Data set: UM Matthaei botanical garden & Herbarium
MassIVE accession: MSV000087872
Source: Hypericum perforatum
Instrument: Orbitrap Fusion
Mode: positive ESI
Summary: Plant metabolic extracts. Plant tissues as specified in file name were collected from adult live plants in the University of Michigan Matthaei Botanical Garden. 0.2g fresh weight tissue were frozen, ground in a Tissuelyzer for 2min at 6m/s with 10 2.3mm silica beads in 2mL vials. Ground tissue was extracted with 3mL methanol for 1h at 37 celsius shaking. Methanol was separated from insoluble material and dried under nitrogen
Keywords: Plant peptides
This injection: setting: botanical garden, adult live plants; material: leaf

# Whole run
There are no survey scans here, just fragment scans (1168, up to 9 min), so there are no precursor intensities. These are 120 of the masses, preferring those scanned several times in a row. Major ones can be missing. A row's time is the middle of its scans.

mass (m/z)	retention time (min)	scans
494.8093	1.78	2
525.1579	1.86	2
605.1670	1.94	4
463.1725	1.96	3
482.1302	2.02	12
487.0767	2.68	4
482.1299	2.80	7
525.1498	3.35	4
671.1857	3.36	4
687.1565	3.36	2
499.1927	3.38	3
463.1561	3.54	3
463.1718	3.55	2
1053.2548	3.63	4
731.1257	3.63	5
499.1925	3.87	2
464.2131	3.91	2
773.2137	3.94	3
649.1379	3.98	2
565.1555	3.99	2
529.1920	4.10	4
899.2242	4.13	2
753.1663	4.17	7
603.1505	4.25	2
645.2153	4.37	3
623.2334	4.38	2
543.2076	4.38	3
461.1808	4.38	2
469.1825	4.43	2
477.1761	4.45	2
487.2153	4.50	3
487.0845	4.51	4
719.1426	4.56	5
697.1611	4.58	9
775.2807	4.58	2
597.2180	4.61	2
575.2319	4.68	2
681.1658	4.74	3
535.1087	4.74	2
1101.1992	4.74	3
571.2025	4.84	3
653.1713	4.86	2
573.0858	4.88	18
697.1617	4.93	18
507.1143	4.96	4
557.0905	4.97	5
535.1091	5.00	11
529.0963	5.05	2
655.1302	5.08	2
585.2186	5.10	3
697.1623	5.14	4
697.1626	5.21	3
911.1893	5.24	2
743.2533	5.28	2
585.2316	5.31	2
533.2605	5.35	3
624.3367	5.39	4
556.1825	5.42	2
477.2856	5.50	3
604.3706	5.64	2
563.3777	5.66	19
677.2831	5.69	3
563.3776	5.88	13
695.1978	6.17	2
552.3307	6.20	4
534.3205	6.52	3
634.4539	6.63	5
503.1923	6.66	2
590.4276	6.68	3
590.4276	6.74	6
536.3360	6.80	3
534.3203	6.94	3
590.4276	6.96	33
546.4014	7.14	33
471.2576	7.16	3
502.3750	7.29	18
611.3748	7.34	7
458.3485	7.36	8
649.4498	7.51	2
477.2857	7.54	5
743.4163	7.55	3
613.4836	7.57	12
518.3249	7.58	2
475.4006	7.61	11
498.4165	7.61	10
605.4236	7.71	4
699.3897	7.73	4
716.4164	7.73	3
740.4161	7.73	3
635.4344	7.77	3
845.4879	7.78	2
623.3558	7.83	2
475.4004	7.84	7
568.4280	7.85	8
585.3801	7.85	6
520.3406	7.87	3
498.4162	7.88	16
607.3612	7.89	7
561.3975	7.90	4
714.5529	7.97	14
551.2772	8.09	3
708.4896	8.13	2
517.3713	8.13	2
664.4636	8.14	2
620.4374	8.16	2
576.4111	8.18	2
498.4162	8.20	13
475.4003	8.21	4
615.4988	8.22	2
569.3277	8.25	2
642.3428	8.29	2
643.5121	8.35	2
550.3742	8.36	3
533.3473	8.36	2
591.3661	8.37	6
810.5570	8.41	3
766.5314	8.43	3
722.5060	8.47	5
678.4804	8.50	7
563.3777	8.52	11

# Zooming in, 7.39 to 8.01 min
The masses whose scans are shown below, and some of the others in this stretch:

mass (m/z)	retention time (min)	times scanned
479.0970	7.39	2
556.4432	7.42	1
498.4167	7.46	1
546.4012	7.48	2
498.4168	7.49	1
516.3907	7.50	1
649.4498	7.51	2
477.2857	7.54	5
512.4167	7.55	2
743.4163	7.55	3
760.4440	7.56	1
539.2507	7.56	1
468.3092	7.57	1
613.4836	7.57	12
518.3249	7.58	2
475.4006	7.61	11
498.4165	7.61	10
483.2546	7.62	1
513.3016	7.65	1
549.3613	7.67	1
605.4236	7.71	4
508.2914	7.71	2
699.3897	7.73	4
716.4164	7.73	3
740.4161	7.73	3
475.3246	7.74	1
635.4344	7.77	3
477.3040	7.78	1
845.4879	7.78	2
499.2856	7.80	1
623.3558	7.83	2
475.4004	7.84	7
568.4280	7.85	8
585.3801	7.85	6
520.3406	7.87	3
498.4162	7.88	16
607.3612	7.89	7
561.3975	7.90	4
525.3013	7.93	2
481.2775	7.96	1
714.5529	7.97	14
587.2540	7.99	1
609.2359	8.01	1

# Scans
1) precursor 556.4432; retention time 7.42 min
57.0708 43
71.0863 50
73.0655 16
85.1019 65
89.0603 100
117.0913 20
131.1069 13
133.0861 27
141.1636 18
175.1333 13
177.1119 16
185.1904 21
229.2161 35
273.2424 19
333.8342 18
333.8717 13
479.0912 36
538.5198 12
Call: Tentatively Octaethylene glycol monododecyl ether, CCCCCCCCCCCCOCCOCCOCCOCCOCCOCCOCCOCCO or a related isomer (C28H58O9, [M+NH4]+). (p = 0.69). Likely class: Organooxygen compounds.
Peaks:
  m/z 185.1904 C12H25O+
  m/z 175.1333 C9H19O3+
  m/z 141.1636 C10H21+
  m/z 133.0861 C6H13O3+
  m/z 131.1069 C7H15O2+
  m/z 117.0913 C6H13O2+
  m/z 89.0603 C4H9O2+
  m/z 85.1019 C6H13+
  m/z 73.0655 C4H9O+
  m/z 71.0863 C5H11+
  m/z 57.0708 C4H9+

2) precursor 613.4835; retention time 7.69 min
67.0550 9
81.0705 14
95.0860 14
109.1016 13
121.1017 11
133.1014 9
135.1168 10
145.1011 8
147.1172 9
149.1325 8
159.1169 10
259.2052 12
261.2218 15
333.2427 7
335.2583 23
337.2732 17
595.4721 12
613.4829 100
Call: Ion C39H65O5+, likely [M+H]+ of C39H64O5; structure open. (p = 0.98). Likely class: Glycerolipids.
Peaks:
  m/z 613.4829 precursor
  m/z 335.2583 C21H35O3+
  m/z 333.2427 C21H33O3+
  m/z 261.2218 C18H29O+
  m/z 159.1169 C12H15+
  m/z 149.1325 C11H17+
  m/z 147.1172 C11H15+
  m/z 145.1011 C11H13+
  m/z 135.1168 C10H15+
  m/z 133.1014 C10H13+
  m/z 121.1017 C9H13+
  m/z 109.1016 C8H13+
  m/z 95.0860 C7H11+
  m/z 81.0705 C6H9+
  m/z 67.0550 C5H7+

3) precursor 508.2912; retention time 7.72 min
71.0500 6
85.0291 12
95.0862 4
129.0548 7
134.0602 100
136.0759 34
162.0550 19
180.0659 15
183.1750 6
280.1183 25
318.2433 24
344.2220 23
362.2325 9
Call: Ion C27H42NO8+, likely [M+H]+ of C27H41NO8; structure open. (p = 0.93).
Ranked candidates for C27H41NO8 [M+H]+:
  0.19 CCCCCCCCCCCC(=O)NC(=Cc1ccc(OC2OC(C)C(O)C(O)C2O)cc1)C(=O)O (in silico)
  0.81 none of these
Peaks:
  m/z 318.2433 C20H32NO2+
  m/z 280.1183 C14H18NO5+
  m/z 183.1750 C12H23O+
  m/z 180.0659 C9H10NO3+
  m/z 162.0550 C9H8NO2+
  m/z 136.0759 C8H10NO+
  m/z 134.0602 C8H8NO+
  m/z 129.0548 C6H9O3+
  m/z 95.0862 C7H11+
  m/z 85.0291 C4H5O2+
  m/z 71.0500 C4H7O+

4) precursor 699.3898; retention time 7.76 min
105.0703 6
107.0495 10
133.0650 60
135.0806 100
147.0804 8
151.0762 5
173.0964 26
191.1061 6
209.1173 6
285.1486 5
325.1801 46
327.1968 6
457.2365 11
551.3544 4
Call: Tentatively CCCCOCC(O)COc1ccc(C(C)(C)c2ccc(OCC(O)COc3ccc(C(C)(C)c4ccc(OCC5CO5)cc4)cc3)cc2)cc1 or a related isomer (C43H54O8, [M+H]+). (p = 0.52). Likely class: Benzene and substituted derivatives.
Ranked candidates for C43H54O8 [M+H]+:
  0.40 CCCCOCC(O)COc1ccc(C(C)(C)c2ccc(OCC(O)COc3ccc(C(C)(C)c4ccc(OCC5CO5)cc4)cc3)cc2)cc1
  0.12 CC(C)COCC(O)COc1ccc(C(C)(C)c2ccc(OCC(O)COc3ccc(C(C)(C)c4ccc(OCC5CO5)cc4)cc3)cc2)cc1
  0.48 none of these
Peaks:
  m/z 551.3544 C38H47O3+
  m/z 327.1968 C21H27O3+
  m/z 325.1801 C21H25O3+
  m/z 209.1173 C12H17O3+
  m/z 173.0964 C12H13O+
  m/z 151.0762 C9H11O2+
  m/z 147.0804 C10H11O+
  m/z 135.0806 C9H11O+
  m/z 133.0650 C9H9O+
  m/z 107.0495 C7H7O+
  m/z 105.0703 C8H9+

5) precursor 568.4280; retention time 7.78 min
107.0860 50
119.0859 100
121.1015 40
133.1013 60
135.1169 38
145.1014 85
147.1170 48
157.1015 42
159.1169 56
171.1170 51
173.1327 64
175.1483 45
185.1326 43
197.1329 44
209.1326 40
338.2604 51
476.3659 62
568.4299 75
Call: Fragments with one fitting formula: 173.1327 C13H17+, 171.1170 C13H15+, 157.1015 C12H13+, 147.1170 C11H15+, 145.1014 C11H13+, 135.1169 C10H15+, 133.1013 C10H13+, 121.1015 C9H13+, 119.0859 C9H11+, 107.0860 C8H11+. No formula scored well. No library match.

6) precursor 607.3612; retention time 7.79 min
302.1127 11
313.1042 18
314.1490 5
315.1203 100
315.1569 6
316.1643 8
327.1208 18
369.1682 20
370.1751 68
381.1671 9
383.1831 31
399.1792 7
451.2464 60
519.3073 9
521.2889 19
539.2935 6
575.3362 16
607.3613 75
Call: Ion C35H52NaO7+, likely [M+Na]+ of C35H52O7; structure open.

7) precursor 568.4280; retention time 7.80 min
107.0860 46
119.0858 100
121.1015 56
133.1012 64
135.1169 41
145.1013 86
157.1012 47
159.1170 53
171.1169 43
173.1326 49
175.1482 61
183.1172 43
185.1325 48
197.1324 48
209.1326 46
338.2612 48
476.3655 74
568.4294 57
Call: Fragments with one fitting formula: 173.1326 C13H17+, 159.1170 C12H15+, 157.1012 C12H13+, 145.1013 C11H13+, 135.1169 C10H15+, 133.1012 C10H13+, 121.1015 C9H13+, 119.0858 C9H11+, 107.0860 C8H11+. No formula scored well. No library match.

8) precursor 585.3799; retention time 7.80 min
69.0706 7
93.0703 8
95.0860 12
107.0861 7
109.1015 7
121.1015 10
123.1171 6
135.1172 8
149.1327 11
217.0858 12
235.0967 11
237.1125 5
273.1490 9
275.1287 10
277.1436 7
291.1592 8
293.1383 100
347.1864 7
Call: Comes out with scan 6, and the two masses fit one molecule, C35H52O7, as [M+Na]+ there and [M+H]+ here. So this ion is probably C35H53O7+.

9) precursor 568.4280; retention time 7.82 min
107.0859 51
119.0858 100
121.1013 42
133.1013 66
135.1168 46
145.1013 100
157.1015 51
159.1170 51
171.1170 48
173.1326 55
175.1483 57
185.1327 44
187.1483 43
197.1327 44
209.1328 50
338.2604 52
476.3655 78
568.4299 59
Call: Fragments with one fitting formula: 173.1326 C13H17+, 171.1170 C13H15+, 159.1170 C12H15+, 157.1015 C12H13+, 145.1013 C11H13+, 135.1168 C10H15+, 133.1013 C10H13+, 121.1013 C9H13+, 119.0858 C9H11+, 107.0859 C8H11+. No formula scored well. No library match.

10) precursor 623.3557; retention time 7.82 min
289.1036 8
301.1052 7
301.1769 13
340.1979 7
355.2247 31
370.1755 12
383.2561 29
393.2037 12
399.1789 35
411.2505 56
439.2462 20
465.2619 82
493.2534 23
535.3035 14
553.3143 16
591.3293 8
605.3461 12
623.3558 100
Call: Ion C35H52NaO8+, likely [M+Na]+ of C35H52O8; structure open. (p = 0.88).
Peaks:
  m/z 623.3558 precursor
  m/z 605.3461 C35H50NaO7+ (H2O lost)
  m/z 553.3143 C31H46NaO7+ (C4H6O lost)
  m/z 535.3035 C31H44NaO6+ (C4H8O2 lost)
  m/z 465.2619 C27H38NaO5+
  m/z 439.2462 C25H36NaO5+
  m/z 399.1789 C21H28NaO6+
  m/z 383.2561 C23H36NaO3+
  m/z 370.1755 C20H27NaO5+•
  m/z 355.2247 C21H32NaO3+
  m/z 301.1052 C15H18NaO5+
  m/z 289.1036 C23H13+

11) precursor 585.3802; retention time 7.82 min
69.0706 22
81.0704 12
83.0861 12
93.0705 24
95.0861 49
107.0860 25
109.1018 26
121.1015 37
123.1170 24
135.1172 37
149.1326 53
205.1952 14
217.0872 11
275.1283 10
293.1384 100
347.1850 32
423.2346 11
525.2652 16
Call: Comes out with scan 6, and together they fit one molecule, C35H52O7, as [M+Na]+ there and [M+H]+ here. So this ion is probably C35H53O7+.
Peaks:
  m/z 275.1283 C16H19O4+
  m/z 217.0872 C13H13O3+
  m/z 205.1952 C15H25+
  m/z 149.1326 C11H17+
  m/z 135.1172 C10H15+
  m/z 123.1170 C9H15+
  m/z 121.1015 C9H13+
  m/z 109.1018 C8H13+
  m/z 107.0860 C8H11+
  m/z 95.0861 C7H11+
  m/z 93.0705 C7H9+
  m/z 83.0861 C6H11+
  m/z 81.0704 C6H9+
  m/z 69.0706 C5H9+

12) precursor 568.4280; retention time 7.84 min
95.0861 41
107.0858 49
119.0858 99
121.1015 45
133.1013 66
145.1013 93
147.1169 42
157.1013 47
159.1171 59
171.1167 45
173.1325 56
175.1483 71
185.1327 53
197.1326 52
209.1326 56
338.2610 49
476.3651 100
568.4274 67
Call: Fragments with one fitting formula: 159.1171 C12H15+, 157.1013 C12H13+, 147.1169 C11H15+, 145.1013 C11H13+, 133.1013 C10H13+, 121.1015 C9H13+, 119.0858 C9H11+, 107.0858 C8H11+, 95.0861 C7H11+. No formula scored well. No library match.

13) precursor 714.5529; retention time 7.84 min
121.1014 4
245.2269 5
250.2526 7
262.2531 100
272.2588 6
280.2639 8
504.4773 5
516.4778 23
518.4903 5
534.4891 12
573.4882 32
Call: A weak lead: HexCer 34:2;O3, C40H75NO9, [M+H]+. (p = 0.63).
Peaks:
  m/z 573.4882 C37H65O4+
  m/z 534.4891 C34H64NO3+
  m/z 280.2639 C18H34NO+
  m/z 272.2588 C16H34NO2+
  m/z 262.2531 C18H32N+
  m/z 245.2269 C18H29+
  m/z 121.1014 C9H13+

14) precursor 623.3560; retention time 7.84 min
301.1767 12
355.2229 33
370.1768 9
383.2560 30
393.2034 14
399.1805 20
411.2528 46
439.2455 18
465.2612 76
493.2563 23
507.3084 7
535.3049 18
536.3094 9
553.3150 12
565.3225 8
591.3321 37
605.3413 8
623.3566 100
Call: Ion C35H52NaO8+, likely [M+Na]+ of C35H52O8; structure open. (p = 0.89).
Peaks:
  m/z 623.3566 precursor
  m/z 591.3321 C34H48NaO7+ (CH4O lost)
  m/z 553.3150 C31H46NaO7+ (C4H6O lost)
  m/z 535.3049 C31H44NaO6+ (C4H8O2 lost)
  m/z 507.3084 C30H44NaO5+
  m/z 493.2563 C28H38NaO6+
  m/z 411.2528 C24H36NaO4+
  m/z 383.2560 C23H36NaO3+
  m/z 370.1768 C20H27NaO5+•

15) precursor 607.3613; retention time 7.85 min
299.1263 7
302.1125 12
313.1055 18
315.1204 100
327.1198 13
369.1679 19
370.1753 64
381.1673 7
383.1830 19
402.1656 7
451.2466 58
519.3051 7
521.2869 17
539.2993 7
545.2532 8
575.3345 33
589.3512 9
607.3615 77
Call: Ion C35H52NaO7+, likely [M+Na]+ of C35H52O7; structure open.

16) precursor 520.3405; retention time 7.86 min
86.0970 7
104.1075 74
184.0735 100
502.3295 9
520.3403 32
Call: lysophosphatidylcholine; LPC 18:2; C26H50NO7P; [M+H]+.
Peaks:
  m/z 520.3403 precursor
  m/z 502.3295 C26H49NO6P+ (H2O lost)
  m/z 184.0735 C5H15NO4P+
  m/z 104.1075 C5H14NO+
  m/z 86.0970 C5H12N+

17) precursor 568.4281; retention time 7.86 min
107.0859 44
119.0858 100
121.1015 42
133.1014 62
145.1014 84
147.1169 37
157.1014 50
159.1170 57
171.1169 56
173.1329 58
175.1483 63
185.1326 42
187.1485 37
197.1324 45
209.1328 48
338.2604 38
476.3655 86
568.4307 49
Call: Fragments with one fitting formula: 173.1329 C13H17+, 171.1169 C13H15+, 159.1170 C12H15+, 157.1014 C12H13+, 147.1169 C11H15+, 145.1014 C11H13+, 133.1014 C10H13+, 121.1015 C9H13+, 119.0858 C9H11+, 107.0859 C8H11+. No formula scored well. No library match.

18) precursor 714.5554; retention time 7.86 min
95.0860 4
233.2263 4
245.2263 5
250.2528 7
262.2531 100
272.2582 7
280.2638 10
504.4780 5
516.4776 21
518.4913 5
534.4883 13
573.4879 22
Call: A weak lead: HexCer 34:2;O3, C40H75NO9, [M+H]+. (p = 0.63).
Peaks:
  m/z 534.4883 C34H64NO3+
  m/z 504.4780 C33H62NO2+
  m/z 280.2638 C18H34NO+
  m/z 262.2531 C18H32N+
  m/z 95.0860 C7H11+

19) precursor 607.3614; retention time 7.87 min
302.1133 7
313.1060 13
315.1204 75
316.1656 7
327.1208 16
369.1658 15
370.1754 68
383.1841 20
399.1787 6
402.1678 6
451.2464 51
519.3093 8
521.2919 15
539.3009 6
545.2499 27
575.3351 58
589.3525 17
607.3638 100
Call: Ion C35H52NaO7+, likely [M+Na]+ of C35H52O7; structure open. (p = 0.99). Likely class: Prenol lipids.
Peaks:
  m/z 607.3638 precursor
  m/z 589.3525 C35H50NaO6+ (H2O lost)
  m/z 575.3351 C34H48NaO6+ (CH4O lost)
  m/z 539.3009 C30H44NaO7+ (C5H8 lost)
  m/z 519.3093 C31H44NaO5+ (C4H8O2 lost)
  m/z 451.2464 C26H36NaO5+
  m/z 399.1787 C21H28NaO6+
  m/z 383.1841 C21H28NaO5+
  m/z 370.1754 C20H27NaO5+•
  m/z 327.1208 C17H20NaO5+
  m/z 313.1060 C16H18NaO5+

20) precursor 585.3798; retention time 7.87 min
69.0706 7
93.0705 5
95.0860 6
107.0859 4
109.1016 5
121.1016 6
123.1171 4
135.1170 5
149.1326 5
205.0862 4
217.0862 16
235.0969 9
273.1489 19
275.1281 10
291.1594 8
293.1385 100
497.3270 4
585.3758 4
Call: Appears at about the same time as scan 6, and the two masses fit one molecule, C35H52O7, as [M+Na]+ there and [M+H]+ here. So this ion is probably C35H53O7+.

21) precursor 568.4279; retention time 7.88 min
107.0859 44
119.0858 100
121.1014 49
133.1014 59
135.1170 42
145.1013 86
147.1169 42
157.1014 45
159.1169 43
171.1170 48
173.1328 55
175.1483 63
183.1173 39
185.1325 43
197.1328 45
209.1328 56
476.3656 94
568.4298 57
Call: Fragments with one fitting formula: 173.1328 C13H17+, 171.1170 C13H15+, 159.1169 C12H15+, 157.1014 C12H13+, 147.1169 C11H15+, 145.1013 C11H13+, 135.1170 C10H15+, 133.1014 C10H13+, 121.1014 C9H13+, 119.0858 C9H11+, 107.0859 C8H11+. No formula scored well. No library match.

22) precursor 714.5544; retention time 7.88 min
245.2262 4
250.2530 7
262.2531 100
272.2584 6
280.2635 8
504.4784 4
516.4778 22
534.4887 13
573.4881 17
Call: A weak lead: HexCer 34:2;O3, C40H75NO9, [M+H]+. (p = 0.63).
Peaks:
  m/z 573.4881 C37H65O4+
  m/z 534.4887 C34H64NO3+
  m/z 504.4784 C33H62NO2+
  m/z 262.2531 C18H32N+

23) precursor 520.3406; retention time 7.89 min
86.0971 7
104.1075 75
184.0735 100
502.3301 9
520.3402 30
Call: Level 3: LPC 18:2 | C26H50NO7P | [M+H]+.
Peaks:
  m/z 520.3402 precursor
  m/z 502.3301 C26H49NO6P+ (H2O lost)
  m/z 184.0735 C5H15NO4P+
  m/z 104.1075 C5H14NO+
  m/z 86.0971 C5H12N+

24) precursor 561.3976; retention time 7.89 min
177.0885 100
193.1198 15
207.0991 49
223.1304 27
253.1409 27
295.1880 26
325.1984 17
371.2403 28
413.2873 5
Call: Ion formula probably C28H58NaO9+. This ion alone may not settle the call.

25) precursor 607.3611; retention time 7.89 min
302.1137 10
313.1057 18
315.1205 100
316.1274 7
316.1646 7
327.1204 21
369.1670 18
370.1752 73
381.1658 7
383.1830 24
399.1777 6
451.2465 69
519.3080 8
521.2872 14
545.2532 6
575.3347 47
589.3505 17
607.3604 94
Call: Ion C35H52NaO7+, likely [M+Na]+ of C35H52O7; structure open. (p = 0.99). Likely class: Prenol lipids.
Peaks:
  m/z 607.3604 precursor
  m/z 589.3505 C35H50NaO6+ (H2O lost)
  m/z 575.3347 C34H48NaO6+ (CH4O lost)
  m/z 451.2465 C26H36NaO5+
  m/z 315.1205 C16H20NaO5+
  m/z 313.1057 C16H18NaO5+

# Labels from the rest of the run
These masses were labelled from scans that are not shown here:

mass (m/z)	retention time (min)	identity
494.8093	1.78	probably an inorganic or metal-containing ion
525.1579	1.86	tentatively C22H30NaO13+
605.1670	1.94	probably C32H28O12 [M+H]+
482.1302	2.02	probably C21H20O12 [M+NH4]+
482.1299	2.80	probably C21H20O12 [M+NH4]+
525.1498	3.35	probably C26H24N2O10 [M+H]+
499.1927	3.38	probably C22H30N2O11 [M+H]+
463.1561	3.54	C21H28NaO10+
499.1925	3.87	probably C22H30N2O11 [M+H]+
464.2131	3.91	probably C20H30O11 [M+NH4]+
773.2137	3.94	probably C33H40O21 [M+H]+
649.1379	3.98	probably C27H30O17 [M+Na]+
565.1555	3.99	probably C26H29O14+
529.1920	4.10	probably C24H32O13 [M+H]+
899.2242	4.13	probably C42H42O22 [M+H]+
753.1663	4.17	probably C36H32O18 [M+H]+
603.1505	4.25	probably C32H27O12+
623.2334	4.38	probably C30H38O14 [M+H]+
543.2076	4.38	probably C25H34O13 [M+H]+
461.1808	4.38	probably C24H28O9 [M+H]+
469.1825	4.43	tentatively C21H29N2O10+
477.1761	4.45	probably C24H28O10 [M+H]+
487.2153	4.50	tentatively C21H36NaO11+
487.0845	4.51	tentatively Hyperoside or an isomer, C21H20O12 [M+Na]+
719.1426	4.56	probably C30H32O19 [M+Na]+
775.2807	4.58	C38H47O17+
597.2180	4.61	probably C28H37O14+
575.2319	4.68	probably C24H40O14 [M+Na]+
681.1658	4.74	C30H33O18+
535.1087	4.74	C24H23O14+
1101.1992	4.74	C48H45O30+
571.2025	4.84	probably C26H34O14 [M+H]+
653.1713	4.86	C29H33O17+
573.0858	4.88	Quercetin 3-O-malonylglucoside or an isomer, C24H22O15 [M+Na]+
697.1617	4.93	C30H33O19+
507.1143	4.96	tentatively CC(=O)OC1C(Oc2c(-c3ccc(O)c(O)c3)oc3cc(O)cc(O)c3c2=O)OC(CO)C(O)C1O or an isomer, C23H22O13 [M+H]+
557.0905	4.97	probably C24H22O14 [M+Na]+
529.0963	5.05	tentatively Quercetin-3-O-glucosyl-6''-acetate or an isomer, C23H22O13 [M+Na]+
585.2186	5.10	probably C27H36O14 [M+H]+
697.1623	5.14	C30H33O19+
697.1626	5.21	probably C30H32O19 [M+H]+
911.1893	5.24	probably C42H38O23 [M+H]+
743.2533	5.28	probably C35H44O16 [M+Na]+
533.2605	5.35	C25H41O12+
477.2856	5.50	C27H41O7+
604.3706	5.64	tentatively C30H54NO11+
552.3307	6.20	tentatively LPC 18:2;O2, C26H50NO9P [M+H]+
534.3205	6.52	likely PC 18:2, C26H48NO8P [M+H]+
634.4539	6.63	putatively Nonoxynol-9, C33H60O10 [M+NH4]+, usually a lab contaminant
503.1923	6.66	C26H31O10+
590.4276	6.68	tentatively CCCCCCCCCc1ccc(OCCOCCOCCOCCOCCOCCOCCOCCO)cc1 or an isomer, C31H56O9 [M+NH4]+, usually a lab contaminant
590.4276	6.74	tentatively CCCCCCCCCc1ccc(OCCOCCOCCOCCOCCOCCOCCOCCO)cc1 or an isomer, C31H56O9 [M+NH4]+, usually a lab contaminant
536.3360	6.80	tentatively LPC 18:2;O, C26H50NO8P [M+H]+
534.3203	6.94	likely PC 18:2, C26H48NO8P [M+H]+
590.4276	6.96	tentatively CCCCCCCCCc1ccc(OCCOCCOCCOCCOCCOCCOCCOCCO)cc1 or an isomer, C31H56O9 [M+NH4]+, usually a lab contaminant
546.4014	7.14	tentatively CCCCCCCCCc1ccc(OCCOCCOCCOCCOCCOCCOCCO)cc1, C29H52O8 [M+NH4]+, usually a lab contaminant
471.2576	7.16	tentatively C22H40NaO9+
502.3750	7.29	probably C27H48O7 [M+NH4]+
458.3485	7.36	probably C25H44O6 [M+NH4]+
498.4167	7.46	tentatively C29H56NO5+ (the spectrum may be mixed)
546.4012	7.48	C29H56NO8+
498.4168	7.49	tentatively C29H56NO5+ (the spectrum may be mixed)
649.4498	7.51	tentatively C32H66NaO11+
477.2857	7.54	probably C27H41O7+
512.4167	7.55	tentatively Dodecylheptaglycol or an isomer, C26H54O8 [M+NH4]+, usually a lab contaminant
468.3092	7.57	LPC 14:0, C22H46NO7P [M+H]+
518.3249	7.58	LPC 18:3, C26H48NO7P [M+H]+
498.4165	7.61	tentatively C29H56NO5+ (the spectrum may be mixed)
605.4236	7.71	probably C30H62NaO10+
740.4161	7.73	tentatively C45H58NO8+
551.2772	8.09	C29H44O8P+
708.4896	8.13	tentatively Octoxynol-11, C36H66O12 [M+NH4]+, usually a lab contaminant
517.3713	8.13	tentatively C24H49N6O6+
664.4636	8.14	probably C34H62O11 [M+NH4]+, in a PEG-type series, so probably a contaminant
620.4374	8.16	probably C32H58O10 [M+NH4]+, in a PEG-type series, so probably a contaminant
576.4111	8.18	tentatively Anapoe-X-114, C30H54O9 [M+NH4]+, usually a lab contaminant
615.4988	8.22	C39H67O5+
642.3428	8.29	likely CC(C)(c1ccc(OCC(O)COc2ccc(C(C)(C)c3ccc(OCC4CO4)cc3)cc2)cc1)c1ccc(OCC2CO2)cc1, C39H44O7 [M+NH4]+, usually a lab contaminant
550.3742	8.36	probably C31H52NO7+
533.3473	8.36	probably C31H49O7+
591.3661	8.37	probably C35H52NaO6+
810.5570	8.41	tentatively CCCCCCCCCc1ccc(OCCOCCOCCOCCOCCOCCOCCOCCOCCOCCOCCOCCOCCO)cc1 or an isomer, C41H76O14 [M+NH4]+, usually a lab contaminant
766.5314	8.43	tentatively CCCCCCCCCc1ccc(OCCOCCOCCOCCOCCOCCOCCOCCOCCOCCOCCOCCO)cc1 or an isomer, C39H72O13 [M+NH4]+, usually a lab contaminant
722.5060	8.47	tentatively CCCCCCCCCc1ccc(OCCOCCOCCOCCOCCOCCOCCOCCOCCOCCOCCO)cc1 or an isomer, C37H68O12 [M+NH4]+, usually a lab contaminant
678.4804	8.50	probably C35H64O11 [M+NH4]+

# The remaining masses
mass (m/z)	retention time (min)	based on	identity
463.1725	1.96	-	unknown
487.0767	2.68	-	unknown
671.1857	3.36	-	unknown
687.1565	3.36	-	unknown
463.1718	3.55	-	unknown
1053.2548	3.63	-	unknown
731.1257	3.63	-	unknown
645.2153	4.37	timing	probably [M+Na]+ of the molecule that gives 623.2334 (C30H38O14)
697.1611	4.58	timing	probably [M+H]+ of the molecule that gives 719.1426 (C30H32O19)
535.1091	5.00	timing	probably [M+H]+ of the molecule that gives 557.0905 (C24H22O14)
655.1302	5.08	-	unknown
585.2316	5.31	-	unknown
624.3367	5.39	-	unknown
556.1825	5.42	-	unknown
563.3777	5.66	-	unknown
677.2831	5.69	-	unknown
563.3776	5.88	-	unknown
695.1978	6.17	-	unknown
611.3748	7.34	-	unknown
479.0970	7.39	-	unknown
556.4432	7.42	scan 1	tentatively Octaethylene glycol monododecyl ether or an isomer, C28H58O9 [M+NH4]+, usually a lab contaminant
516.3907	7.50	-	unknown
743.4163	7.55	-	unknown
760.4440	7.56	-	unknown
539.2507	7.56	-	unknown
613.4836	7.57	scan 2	probably C39H64O5 [M+H]+
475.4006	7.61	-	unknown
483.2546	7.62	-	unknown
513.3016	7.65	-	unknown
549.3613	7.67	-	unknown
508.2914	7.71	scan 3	probably C27H41NO8 [M+H]+
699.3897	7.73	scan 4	tentatively CCCCOCC(O)COc1ccc(C(C)(C)c2ccc(OCC(O)COc3ccc(C(C)(C)c4ccc(OCC5CO5)cc4)cc3)cc2)cc1 or an isomer, C43H54O8 [M+H]+
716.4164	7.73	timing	probably [M+NH4]+ of the molecule that gives 699.3897 (C43H54O8)
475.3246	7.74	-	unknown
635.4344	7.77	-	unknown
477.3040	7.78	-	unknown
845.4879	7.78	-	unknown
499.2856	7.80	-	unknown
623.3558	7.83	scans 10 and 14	probably C35H52O8 [M+Na]+
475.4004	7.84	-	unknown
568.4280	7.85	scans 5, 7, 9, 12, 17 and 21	unknown
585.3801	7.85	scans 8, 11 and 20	probably C35H52O7 [M+H]+
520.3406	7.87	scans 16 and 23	LPC 18:2, C26H50NO7P [M+H]+
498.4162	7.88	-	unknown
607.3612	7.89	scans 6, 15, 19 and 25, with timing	probably [M+Na]+ of the molecule that gives 585.3801 (C35H52O7)
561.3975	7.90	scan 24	tentatively C28H58NaO9+
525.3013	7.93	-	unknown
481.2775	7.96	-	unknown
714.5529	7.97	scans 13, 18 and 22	tentatively HexCer 34:2;O3, C40H75NO9 [M+H]+
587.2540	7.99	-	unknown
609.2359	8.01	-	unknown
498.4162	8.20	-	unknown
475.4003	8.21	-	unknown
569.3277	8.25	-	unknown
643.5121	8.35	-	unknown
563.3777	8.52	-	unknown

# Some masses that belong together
- At 4.38 min, 2 masses probably come from one molecule, C30H38O14: 623.2334 [M+H]+ and 645.2153 [M+Na]+.
- At 4.56 min, 2 masses probably come from one molecule, C30H32O19: 719.1426 [M+Na]+ and 697.1611 [M+H]+.
- At 4.97 min, 2 masses probably come from one molecule, C24H22O14: 557.0905 [M+Na]+ and 535.1091 [M+H]+.
- At 7.73 min, 2 masses probably come from one molecule, tentatively CCCCOCC(O)COc1ccc(C(C)(C)c2ccc(OCC(O)COc3ccc(C(C)(C)c4ccc(OCC5CO5)cc4)cc3)cc2)cc1 or an isomer (C43H54O8): 699.3897 [M+H]+ and 716.4164 [M+NH4]+.
- At 7.85 min, 2 masses probably come from one molecule, C35H52O7: 585.3801 [M+H]+ and 607.3612 [M+Na]+.